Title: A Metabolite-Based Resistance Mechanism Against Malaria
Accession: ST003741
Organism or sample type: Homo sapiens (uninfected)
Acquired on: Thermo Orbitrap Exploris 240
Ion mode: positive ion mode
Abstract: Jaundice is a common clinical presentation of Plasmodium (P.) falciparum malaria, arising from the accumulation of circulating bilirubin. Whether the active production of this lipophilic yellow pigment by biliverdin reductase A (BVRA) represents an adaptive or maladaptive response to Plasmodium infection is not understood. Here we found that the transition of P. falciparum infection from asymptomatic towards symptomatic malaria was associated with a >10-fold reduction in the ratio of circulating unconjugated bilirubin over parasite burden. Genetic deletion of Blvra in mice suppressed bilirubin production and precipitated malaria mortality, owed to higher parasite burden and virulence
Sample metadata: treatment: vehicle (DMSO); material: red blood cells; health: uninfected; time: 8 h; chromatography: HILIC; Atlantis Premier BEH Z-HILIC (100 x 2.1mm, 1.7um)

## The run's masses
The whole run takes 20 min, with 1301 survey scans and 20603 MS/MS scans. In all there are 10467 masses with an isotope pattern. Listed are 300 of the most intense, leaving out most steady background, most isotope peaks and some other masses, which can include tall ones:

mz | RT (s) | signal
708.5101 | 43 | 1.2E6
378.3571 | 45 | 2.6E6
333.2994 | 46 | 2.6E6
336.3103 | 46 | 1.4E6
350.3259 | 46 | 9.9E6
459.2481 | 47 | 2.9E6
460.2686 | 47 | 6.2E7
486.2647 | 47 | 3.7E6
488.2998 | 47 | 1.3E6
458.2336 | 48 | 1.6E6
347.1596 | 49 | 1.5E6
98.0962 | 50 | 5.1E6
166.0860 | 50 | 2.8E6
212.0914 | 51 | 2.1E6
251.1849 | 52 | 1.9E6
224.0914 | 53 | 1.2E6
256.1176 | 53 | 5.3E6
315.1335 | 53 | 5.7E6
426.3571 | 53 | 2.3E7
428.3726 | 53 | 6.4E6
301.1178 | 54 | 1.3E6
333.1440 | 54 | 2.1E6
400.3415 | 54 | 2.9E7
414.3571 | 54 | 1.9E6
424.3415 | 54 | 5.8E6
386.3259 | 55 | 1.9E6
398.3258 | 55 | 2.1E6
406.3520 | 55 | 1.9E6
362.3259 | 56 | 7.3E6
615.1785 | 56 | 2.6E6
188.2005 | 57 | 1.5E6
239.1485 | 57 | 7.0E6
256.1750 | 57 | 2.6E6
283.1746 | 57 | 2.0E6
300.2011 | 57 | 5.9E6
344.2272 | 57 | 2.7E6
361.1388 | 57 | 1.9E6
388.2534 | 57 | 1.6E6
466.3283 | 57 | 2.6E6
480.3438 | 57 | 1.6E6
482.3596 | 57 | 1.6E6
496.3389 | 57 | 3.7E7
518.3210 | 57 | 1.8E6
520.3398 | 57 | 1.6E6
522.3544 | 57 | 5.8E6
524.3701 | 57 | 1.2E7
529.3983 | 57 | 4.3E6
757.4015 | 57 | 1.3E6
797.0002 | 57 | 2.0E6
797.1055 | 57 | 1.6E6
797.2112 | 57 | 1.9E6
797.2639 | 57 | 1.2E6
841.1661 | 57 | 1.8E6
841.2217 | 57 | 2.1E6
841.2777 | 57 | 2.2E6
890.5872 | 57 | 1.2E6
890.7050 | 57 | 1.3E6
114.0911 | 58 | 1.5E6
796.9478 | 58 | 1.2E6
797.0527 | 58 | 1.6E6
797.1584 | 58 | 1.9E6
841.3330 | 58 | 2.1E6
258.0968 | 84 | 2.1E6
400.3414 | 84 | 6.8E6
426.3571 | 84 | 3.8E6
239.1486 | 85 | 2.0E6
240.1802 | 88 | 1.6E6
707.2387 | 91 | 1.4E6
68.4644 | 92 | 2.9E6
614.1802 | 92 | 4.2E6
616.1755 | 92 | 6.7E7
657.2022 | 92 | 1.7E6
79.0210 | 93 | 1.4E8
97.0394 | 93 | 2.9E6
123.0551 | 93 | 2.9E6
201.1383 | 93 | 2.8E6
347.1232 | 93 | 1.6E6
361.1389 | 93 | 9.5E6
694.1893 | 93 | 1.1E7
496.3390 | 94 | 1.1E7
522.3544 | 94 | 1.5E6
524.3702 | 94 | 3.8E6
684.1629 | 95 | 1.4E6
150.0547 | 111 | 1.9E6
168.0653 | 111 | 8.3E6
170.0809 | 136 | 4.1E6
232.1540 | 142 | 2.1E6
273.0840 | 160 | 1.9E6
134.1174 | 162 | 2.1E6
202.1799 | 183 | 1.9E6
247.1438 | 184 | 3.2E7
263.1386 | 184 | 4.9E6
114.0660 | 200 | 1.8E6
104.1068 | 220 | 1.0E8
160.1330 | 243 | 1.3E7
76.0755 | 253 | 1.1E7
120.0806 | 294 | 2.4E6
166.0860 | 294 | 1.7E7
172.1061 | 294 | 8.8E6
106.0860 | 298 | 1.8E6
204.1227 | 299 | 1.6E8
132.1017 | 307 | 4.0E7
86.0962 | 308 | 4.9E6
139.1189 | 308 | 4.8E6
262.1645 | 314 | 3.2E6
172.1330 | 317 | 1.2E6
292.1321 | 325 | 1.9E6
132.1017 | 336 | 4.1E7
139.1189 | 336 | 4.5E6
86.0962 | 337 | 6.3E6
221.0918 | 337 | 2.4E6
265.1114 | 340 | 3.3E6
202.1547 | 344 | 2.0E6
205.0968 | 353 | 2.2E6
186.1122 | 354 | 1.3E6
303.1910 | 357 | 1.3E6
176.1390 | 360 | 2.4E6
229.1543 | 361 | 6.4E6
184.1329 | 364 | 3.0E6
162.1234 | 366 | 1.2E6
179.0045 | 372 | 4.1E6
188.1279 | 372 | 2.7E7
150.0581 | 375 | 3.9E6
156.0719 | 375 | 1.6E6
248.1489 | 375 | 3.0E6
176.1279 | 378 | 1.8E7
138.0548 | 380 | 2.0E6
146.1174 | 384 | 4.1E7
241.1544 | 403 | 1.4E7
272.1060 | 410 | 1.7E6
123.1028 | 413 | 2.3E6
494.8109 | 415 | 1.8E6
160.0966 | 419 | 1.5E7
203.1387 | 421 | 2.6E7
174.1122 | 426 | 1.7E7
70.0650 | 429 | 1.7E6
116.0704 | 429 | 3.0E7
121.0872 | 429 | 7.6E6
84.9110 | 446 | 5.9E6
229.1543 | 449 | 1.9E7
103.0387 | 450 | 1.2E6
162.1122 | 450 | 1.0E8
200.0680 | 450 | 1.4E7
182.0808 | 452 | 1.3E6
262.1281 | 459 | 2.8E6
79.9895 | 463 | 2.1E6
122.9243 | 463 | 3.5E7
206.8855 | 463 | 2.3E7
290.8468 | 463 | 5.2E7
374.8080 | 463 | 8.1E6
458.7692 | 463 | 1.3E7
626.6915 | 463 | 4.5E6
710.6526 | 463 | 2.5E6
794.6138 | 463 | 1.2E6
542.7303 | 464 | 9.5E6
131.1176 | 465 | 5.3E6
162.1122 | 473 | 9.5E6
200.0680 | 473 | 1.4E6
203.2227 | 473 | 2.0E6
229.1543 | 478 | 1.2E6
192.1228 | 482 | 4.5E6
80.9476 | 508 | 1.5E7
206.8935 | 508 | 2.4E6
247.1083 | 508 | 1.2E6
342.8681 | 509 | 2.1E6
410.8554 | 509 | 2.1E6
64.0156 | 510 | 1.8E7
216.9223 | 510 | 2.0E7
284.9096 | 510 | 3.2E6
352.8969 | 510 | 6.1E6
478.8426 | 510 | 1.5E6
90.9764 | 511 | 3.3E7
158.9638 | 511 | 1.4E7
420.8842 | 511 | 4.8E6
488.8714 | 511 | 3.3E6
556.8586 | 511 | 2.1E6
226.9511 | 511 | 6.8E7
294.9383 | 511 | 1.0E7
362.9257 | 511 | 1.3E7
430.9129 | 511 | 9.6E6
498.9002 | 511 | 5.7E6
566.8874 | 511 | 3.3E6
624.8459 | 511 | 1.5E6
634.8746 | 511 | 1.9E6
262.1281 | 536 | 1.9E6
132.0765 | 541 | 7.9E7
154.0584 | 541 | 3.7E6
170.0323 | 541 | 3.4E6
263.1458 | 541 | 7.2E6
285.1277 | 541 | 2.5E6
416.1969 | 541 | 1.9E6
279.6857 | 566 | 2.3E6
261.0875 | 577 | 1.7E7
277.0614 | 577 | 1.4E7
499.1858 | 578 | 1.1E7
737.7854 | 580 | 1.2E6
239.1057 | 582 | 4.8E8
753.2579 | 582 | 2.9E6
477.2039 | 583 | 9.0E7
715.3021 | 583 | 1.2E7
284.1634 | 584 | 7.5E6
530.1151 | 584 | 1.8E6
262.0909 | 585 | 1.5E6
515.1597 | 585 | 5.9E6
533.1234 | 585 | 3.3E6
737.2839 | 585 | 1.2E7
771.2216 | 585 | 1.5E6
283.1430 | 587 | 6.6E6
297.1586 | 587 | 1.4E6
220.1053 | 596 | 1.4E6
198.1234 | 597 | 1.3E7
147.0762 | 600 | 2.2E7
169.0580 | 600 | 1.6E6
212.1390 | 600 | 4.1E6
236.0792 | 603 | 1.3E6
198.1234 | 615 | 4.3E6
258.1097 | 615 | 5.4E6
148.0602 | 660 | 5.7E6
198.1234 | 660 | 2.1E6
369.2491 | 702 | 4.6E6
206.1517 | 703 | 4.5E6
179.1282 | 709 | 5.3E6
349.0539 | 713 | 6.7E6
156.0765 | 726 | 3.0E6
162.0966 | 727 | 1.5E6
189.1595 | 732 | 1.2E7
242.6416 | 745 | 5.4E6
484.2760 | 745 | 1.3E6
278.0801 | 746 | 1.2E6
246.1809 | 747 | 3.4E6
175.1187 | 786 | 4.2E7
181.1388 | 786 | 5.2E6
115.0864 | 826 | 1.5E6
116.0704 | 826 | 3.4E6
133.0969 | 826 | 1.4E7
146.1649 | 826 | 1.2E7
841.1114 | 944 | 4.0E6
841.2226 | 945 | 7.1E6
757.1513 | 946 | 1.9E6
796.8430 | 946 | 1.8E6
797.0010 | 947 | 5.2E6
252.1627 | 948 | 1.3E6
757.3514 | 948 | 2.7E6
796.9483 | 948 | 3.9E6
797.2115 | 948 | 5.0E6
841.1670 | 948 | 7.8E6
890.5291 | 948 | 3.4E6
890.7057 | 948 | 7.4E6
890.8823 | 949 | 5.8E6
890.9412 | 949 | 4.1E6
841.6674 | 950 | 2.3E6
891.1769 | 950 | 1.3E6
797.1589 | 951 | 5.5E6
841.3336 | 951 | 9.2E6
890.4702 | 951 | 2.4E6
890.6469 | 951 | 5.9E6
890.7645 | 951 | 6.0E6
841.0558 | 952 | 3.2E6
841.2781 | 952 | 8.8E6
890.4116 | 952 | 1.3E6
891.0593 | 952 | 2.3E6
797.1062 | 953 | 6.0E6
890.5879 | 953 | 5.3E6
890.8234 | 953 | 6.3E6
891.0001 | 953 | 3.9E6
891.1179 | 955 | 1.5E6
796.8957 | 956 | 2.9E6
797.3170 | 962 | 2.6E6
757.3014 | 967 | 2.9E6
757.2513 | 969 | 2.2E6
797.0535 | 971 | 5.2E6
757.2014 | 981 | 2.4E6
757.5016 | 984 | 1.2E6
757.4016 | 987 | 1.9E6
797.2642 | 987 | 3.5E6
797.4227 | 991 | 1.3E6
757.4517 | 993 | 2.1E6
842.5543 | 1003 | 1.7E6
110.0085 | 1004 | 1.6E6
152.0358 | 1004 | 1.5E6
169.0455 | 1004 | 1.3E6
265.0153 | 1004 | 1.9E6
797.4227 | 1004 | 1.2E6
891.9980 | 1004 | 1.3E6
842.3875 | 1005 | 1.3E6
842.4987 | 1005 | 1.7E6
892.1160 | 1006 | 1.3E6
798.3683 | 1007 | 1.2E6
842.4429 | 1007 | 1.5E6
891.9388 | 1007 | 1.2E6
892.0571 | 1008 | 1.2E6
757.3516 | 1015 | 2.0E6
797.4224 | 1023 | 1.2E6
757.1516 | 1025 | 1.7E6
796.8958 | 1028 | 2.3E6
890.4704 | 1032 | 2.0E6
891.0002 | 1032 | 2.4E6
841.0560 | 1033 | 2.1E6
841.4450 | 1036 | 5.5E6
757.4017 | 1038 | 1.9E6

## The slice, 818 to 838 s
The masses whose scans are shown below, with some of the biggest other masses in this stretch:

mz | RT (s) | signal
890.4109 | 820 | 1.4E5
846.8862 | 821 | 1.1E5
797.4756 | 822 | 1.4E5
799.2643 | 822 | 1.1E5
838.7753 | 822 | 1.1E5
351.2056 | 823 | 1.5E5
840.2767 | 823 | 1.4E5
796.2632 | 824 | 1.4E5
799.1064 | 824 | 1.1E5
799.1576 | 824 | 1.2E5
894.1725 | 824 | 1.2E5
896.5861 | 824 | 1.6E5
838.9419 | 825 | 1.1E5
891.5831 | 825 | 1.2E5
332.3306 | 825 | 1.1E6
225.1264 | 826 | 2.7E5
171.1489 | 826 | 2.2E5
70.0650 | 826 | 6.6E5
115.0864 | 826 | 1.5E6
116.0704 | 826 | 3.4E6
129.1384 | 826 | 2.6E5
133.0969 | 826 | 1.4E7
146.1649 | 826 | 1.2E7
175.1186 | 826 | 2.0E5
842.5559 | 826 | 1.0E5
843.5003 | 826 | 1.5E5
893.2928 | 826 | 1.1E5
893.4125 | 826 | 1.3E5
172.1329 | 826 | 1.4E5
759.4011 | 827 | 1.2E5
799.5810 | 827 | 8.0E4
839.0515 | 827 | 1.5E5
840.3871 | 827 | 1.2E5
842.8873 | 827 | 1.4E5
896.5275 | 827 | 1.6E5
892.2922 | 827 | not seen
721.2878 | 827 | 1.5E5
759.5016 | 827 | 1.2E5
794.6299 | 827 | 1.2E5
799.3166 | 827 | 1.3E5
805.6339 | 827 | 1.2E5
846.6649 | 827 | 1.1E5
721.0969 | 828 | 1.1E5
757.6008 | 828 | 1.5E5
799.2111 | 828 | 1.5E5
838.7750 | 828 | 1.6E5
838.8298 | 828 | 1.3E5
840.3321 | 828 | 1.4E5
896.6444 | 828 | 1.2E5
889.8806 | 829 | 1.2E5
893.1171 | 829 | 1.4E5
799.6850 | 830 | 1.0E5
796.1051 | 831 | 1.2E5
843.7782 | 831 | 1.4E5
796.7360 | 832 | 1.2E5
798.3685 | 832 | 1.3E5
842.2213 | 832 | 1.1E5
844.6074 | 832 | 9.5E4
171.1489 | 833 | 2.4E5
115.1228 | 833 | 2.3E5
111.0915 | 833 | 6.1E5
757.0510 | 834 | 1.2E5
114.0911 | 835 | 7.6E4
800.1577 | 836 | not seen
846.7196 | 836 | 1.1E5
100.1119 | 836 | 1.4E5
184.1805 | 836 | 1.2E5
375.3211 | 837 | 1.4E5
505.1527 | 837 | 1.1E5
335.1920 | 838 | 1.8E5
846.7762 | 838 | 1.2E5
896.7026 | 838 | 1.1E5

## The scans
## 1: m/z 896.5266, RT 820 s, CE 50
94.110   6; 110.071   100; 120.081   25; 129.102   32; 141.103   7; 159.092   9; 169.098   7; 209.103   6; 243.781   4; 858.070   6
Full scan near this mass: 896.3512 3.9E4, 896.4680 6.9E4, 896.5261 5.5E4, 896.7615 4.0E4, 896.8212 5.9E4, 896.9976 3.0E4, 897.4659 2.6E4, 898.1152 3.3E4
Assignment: Small ions: 129.102 C6H13N2O+, 120.081 C8H10N+, 110.071 C5H8N3+. The spectrum may be mixed.

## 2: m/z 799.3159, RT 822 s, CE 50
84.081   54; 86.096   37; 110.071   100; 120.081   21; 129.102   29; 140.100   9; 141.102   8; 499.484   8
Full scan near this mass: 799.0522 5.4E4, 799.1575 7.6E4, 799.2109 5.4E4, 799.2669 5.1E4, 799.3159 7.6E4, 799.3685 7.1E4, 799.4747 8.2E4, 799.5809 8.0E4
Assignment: Small ions: 129.102 C6H13N2O+, 120.081 C8H10N+, 110.071 C5H8N3+, 86.096 C5H12N+, 84.081 C5H10N+. The spectrum may be mixed.

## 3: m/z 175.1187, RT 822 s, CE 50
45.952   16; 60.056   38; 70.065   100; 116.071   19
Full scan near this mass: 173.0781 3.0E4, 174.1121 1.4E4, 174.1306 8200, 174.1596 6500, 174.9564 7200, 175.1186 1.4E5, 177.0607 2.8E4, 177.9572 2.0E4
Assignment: Likely Arginine, NC(N)=NCCCC(N)C(=O)O (C6H14N4O2, [M+H]+). Class: Carboxylic acids and derivatives.
Candidates for C6H14N4O2 [M+H]+, with the chance of each: 89% Arginine, NC(N)=NCCCC(N)C(=O)O | 11% not listed

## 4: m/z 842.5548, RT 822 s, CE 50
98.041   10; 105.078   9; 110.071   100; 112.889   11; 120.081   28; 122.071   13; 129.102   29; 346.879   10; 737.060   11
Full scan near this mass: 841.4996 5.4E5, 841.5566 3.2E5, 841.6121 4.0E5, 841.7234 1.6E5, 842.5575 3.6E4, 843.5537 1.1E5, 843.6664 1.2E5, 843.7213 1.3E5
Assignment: Small ions: 129.102 C6H13N2O+, 122.071 C6H8N3+, 120.081 C8H10N+, 110.071 C5H8N3+. The spectrum may be mixed.

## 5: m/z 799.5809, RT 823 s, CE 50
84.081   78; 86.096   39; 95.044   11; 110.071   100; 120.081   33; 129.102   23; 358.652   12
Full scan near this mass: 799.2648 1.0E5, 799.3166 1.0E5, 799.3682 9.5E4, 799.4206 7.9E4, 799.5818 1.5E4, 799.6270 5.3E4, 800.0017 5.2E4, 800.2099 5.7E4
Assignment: Small ions: 129.102 C6H13N2O+, 120.081 C8H10N+, 110.071 C5H8N3+, 86.096 C5H12N+, 84.081 C5H10N+. The spectrum may be mixed.

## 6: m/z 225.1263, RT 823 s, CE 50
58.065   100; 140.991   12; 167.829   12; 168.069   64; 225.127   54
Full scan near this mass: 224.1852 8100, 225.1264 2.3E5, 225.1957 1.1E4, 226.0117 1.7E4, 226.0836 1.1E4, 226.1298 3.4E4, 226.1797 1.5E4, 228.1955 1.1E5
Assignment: Ion formula probably C8H21N2O3S+.

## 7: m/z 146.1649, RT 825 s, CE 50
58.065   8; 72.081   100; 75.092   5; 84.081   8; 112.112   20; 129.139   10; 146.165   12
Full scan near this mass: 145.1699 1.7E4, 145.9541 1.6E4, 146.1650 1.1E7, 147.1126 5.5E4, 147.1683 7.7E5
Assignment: [M+H]+, C7H19N3, NCCCCNCCCN, spermidine [level 2]

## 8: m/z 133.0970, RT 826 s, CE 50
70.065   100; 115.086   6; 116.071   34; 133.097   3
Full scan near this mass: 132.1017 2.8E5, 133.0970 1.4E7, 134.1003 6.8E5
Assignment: Precursor loses NH3 to 116.071. Likely Ornithine, NCCCC(N)C(=O)O (C5H12N2O2, [M+H]+). Class: Carboxylic acids and derivatives.
Candidates for C5H12N2O2 [M+H]+, with the chance of each: 83% Ornithine, NCCCC(N)C(=O)O | 17% not listed

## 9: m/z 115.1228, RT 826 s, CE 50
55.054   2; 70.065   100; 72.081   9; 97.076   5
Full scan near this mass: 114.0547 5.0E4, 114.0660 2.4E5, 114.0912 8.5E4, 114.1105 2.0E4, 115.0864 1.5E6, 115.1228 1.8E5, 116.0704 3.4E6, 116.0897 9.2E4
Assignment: Likely formula C6H14N2 ([M+H]+, ion C6H15N2+).

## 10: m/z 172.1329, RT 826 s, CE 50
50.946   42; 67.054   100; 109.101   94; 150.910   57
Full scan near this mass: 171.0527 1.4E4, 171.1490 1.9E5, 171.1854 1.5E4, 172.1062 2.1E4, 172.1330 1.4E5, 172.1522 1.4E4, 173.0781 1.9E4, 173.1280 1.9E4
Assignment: Composition C9H18NO2+; not identified further.

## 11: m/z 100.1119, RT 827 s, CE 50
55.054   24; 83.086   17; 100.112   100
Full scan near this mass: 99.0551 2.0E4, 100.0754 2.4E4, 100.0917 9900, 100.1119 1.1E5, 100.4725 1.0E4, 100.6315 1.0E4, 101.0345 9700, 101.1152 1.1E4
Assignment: Composition C6H14N+; not identified further.

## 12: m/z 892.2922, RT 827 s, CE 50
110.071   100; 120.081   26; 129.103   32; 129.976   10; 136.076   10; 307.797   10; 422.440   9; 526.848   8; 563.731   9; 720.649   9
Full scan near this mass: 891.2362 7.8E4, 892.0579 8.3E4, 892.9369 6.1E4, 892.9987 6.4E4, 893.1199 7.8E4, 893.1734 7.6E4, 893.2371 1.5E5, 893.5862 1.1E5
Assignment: Small ions: 136.076 C8H10NO+, 129.103 C6H13N2O+, 120.081 C8H10N+, 110.071 C5H8N3+.

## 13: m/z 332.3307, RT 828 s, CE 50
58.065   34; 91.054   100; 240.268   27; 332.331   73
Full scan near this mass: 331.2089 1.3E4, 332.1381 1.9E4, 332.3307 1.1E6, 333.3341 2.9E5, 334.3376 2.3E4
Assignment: Assigned product ions: 240.268 C16H34N+, 91.054 C7H7+, 58.065 C3H8N+. [M]+ of C23H42N: Benzyl-dimethyl-tetradecylammonium, CCCCCCCCCCCCCC[N+](C)(C)Cc1ccccc1, or an isomer much like it. Class: Benzene and substituted derivatives.

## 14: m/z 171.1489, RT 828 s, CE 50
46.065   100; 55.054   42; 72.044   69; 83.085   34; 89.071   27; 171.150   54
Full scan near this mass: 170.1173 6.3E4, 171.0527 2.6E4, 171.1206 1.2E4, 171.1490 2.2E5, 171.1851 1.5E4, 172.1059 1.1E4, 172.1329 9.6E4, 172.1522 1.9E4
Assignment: Best structure, with high confidence: 3-Cyclohexyl-1,1-dimethylurea, CN(C)C(=O)NC1CCCCC1 (C9H18N2O, [M+H]+). Class: Organic carbonic acids and derivatives.
Candidates for C9H18N2O [M+H]+, with the chance of each: 92% 3-Cyclohexyl-1,1-dimethylurea, CN(C)C(=O)NC1CCCCC1 | 8% not listed

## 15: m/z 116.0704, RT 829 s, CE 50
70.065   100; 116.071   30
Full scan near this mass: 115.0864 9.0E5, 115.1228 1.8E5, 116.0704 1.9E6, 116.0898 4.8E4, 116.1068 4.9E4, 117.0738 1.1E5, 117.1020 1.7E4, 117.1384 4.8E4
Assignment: Elutes with scan 8, and the two masses fit one molecule, C5H12N2O2, as [M+H]+ there and [M+H-NH3]+ here. The ion is then C5H10NO2+.

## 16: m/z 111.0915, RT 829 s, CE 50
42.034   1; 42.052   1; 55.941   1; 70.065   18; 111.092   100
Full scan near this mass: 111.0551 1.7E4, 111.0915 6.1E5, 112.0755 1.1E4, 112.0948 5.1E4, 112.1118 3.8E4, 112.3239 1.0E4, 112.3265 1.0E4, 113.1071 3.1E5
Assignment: Composition C6H11N2+; not identified further.

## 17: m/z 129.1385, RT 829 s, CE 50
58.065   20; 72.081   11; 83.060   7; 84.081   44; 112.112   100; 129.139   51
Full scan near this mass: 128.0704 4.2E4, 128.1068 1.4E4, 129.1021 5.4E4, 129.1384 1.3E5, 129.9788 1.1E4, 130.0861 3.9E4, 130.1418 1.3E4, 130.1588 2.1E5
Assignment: Comes out with scan 7, and together they fit one molecule, C7H19N3, as [M+H]+ there and [M+H-NH3]+ here. The ion is then C7H17N2+.
Candidates for C7H16N2 [M+H]+, with the chance of each: 12% 3-pyrrolidin-1-ylpropan-1-amine, NCCCN1CCCC1 | 88% not listed

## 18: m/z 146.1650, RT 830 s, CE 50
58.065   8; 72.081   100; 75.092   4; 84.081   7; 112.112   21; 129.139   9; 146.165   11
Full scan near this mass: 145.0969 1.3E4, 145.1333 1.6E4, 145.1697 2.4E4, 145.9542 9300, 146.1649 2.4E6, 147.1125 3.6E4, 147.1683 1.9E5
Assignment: [M+H]+ of spermidine (C7H19N3); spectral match. NCCCCNCCCN Isomers are not excluded.

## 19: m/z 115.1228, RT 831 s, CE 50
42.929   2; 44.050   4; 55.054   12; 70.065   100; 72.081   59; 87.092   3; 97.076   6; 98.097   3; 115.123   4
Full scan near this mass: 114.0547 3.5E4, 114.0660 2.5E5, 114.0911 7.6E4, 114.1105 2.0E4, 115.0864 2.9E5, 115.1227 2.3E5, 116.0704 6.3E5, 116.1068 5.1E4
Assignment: Likely formula C6H14N2 ([M+H]+, ion C6H15N2+).

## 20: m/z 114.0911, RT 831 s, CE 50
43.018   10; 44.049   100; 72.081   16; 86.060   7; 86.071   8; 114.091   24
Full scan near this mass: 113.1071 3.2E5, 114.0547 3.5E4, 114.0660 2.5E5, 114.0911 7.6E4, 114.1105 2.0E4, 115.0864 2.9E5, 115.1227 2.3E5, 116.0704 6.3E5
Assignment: Assigned product ions: 72.081 C4H10N+, 44.049 C2H6N+. Composition C6H12NO+; not identified further.

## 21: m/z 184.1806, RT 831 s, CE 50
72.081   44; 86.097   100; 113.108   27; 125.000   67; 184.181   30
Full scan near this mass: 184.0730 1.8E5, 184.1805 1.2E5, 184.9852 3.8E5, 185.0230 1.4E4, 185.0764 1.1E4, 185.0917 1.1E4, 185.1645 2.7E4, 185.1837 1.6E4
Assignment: Composition C10H22N3+; not identified further.

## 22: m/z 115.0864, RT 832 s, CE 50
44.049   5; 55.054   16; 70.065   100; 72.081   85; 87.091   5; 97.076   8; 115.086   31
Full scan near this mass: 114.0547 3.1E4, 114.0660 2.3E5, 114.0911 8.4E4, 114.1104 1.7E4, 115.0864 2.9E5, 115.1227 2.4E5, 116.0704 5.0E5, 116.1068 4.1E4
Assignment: Appears at about the same time as scan 8, and the two masses fit one molecule, C5H12N2O2, as [M+H]+ there and [M+H-H2O]+ here. So this ion is probably C5H11N2O+.
Candidates, with the chance of each: 46% 3-aminopiperidin-2-one, NC1CCCNC1=O as [M+H]+ | 18% Ornithine, NCCCC(N)C(=O)O as [M+H-H2O]+ | 36% not listed

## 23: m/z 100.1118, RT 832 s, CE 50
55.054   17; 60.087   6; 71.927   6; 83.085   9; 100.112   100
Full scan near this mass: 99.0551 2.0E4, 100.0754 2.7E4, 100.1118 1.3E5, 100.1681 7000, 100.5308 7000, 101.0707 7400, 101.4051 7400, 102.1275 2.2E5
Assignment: Composition C6H14N+; not identified further.

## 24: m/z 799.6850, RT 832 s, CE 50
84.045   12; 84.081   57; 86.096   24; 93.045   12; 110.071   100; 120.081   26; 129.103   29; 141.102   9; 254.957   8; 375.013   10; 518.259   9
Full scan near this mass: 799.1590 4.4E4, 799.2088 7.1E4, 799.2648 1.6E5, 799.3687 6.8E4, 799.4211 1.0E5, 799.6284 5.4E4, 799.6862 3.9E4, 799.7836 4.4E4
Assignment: Small ions: 120.081 C8H10N+, 110.071 C5H8N3+, 86.096 C5H12N+, 84.081 C5H10N+, 84.045 C4H6NO+. The spectrum may be mixed.

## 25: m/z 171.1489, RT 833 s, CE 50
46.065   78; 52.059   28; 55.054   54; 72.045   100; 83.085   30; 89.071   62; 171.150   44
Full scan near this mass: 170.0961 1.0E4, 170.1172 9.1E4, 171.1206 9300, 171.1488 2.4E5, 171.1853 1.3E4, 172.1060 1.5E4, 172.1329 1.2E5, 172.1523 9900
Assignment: Best structure, with high confidence: 3-Cyclohexyl-1,1-dimethylurea, CN(C)C(=O)NC1CCCCC1 (C9H18N2O, [M+H]+). Class: Organic carbonic acids and derivatives.
Candidates for C9H18N2O [M+H]+, with the chance of each: 92% 3-Cyclohexyl-1,1-dimethylurea, CN(C)C(=O)NC1CCCCC1 | 8% not listed

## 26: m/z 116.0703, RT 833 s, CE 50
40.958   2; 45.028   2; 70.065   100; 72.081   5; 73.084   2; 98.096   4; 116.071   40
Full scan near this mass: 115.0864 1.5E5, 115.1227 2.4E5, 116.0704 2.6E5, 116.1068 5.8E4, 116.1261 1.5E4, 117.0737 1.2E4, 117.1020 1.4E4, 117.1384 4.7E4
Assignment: Appears at about the same time as scan 8, and the two masses fit one molecule, C5H12N2O2, as [M+H]+ there and [M+H-NH3]+ here. From this scan alone: Fragments: 72.081 C4H10N+, 70.065 C4H8N+. Best structure, with high confidence: Proline, O=C(O)C1CCCN1 (C5H9NO2, [M+H]+).
Candidates for C5H9NO2 [M+H]+, with the chance of each: 96% Proline, O=C(O)C1CCCN1 | 4% not listed

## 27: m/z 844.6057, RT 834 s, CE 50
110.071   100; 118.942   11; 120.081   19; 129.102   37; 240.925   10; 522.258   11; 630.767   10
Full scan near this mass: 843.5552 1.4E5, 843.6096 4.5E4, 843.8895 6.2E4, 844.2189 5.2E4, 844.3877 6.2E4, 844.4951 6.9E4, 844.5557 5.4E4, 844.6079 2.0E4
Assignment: Small ions: 129.102 C6H13N2O+, 120.081 C8H10N+, 110.071 C5H8N3+. The spectrum may be mixed.

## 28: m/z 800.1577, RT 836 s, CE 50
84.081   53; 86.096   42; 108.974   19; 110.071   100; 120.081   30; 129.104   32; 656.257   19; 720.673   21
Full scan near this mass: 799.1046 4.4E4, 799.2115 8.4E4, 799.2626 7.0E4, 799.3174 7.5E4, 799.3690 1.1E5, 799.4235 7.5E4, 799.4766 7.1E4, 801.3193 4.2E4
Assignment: Small ions: 120.081 C8H10N+, 110.071 C5H8N3+, 86.096 C5H12N+, 84.081 C5H10N+.

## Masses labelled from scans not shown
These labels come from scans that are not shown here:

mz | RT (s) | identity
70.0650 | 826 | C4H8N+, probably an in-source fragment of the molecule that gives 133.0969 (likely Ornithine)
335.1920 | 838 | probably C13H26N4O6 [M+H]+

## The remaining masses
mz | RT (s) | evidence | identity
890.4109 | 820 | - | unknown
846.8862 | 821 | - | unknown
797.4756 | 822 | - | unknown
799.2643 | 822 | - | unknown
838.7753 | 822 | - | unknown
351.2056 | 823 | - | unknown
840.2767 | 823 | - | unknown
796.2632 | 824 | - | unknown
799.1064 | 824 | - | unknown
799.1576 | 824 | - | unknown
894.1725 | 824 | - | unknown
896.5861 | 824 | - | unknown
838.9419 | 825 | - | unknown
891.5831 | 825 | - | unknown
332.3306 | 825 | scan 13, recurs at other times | Benzyl-dimethyl-tetradecylammonium or an isomer, C23H42N [M]+, usually a lab contaminant (perhaps background, or a peak's tail)
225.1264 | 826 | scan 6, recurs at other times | tentatively C8H21N2O3S+ (perhaps background, or a peak's tail)
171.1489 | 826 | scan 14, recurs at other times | 3-Cyclohexyl-1,1-dimethylurea, C9H18N2O [M+H]+ (perhaps background, or a peak's tail)
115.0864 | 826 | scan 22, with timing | probably [M+H-H2O]+ of the molecule that gives 133.0969 (likely Ornithine)
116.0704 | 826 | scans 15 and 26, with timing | Proline, C5H9NO2 [M+H]+, though it may just be [M+H-NH3]+ of the molecule that gives 133.0969 (likely Ornithine)
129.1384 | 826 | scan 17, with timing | probably [M+H-NH3]+ of the molecule that gives 146.1649 (putatively spermidine)
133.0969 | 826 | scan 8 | likely Ornithine, C5H12N2O2 [M+H]+
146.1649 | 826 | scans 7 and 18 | putatively spermidine, C7H19N3 [M+H]+
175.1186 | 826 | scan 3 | likely Arginine, C6H14N4O2 [M+H]+
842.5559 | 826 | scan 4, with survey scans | probably an isotope peak of 842.0543
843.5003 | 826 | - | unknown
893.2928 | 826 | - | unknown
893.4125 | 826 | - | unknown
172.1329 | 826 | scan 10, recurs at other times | C9H18NO2+ (perhaps background, or a peak's tail)
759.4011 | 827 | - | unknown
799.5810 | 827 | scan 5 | unknown
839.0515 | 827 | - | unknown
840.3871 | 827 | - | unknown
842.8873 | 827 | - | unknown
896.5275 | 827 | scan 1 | unknown
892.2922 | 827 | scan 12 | unknown
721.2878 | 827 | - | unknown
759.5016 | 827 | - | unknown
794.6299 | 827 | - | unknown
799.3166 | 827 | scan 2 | unknown
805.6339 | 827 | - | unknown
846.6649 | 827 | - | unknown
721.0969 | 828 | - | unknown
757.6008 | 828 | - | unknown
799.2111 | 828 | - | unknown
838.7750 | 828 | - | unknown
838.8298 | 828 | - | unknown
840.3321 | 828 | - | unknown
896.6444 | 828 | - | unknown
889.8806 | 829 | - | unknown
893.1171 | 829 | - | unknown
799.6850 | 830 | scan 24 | unknown
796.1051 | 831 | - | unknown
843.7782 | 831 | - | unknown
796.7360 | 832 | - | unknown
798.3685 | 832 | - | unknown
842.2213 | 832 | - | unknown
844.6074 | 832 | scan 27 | unknown
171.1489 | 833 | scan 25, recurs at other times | 3-Cyclohexyl-1,1-dimethylurea, C9H18N2O [M+H]+ (perhaps background, or a peak's tail)
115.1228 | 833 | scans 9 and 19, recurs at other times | probably C6H14N2 [M+H]+ (perhaps background, or a peak's tail)
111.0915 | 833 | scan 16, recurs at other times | C6H11N2+ (perhaps background, or a peak's tail)
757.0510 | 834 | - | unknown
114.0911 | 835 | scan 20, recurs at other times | C6H12NO+ (perhaps background, or a peak's tail)
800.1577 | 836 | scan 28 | unknown
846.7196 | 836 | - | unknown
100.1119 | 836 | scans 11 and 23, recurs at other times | C6H14N+ (perhaps background, or a peak's tail)
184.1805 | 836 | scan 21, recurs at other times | C10H22N3+ (perhaps background, or a peak's tail)
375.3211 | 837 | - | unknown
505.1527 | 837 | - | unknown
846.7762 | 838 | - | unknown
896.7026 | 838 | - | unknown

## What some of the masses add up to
- At 826 s, 3 masses probably come from one molecule, likely Ornithine (C5H12N2O2): 133.0969 [M+H]+, 115.0864 [M+H-H2O]+ and 70.0650 fragment.
- At 826 s, 2 masses probably come from one molecule, putatively spermidine (C7H19N3): 146.1649 [M+H]+ and 129.1384 [M+H-NH3]+.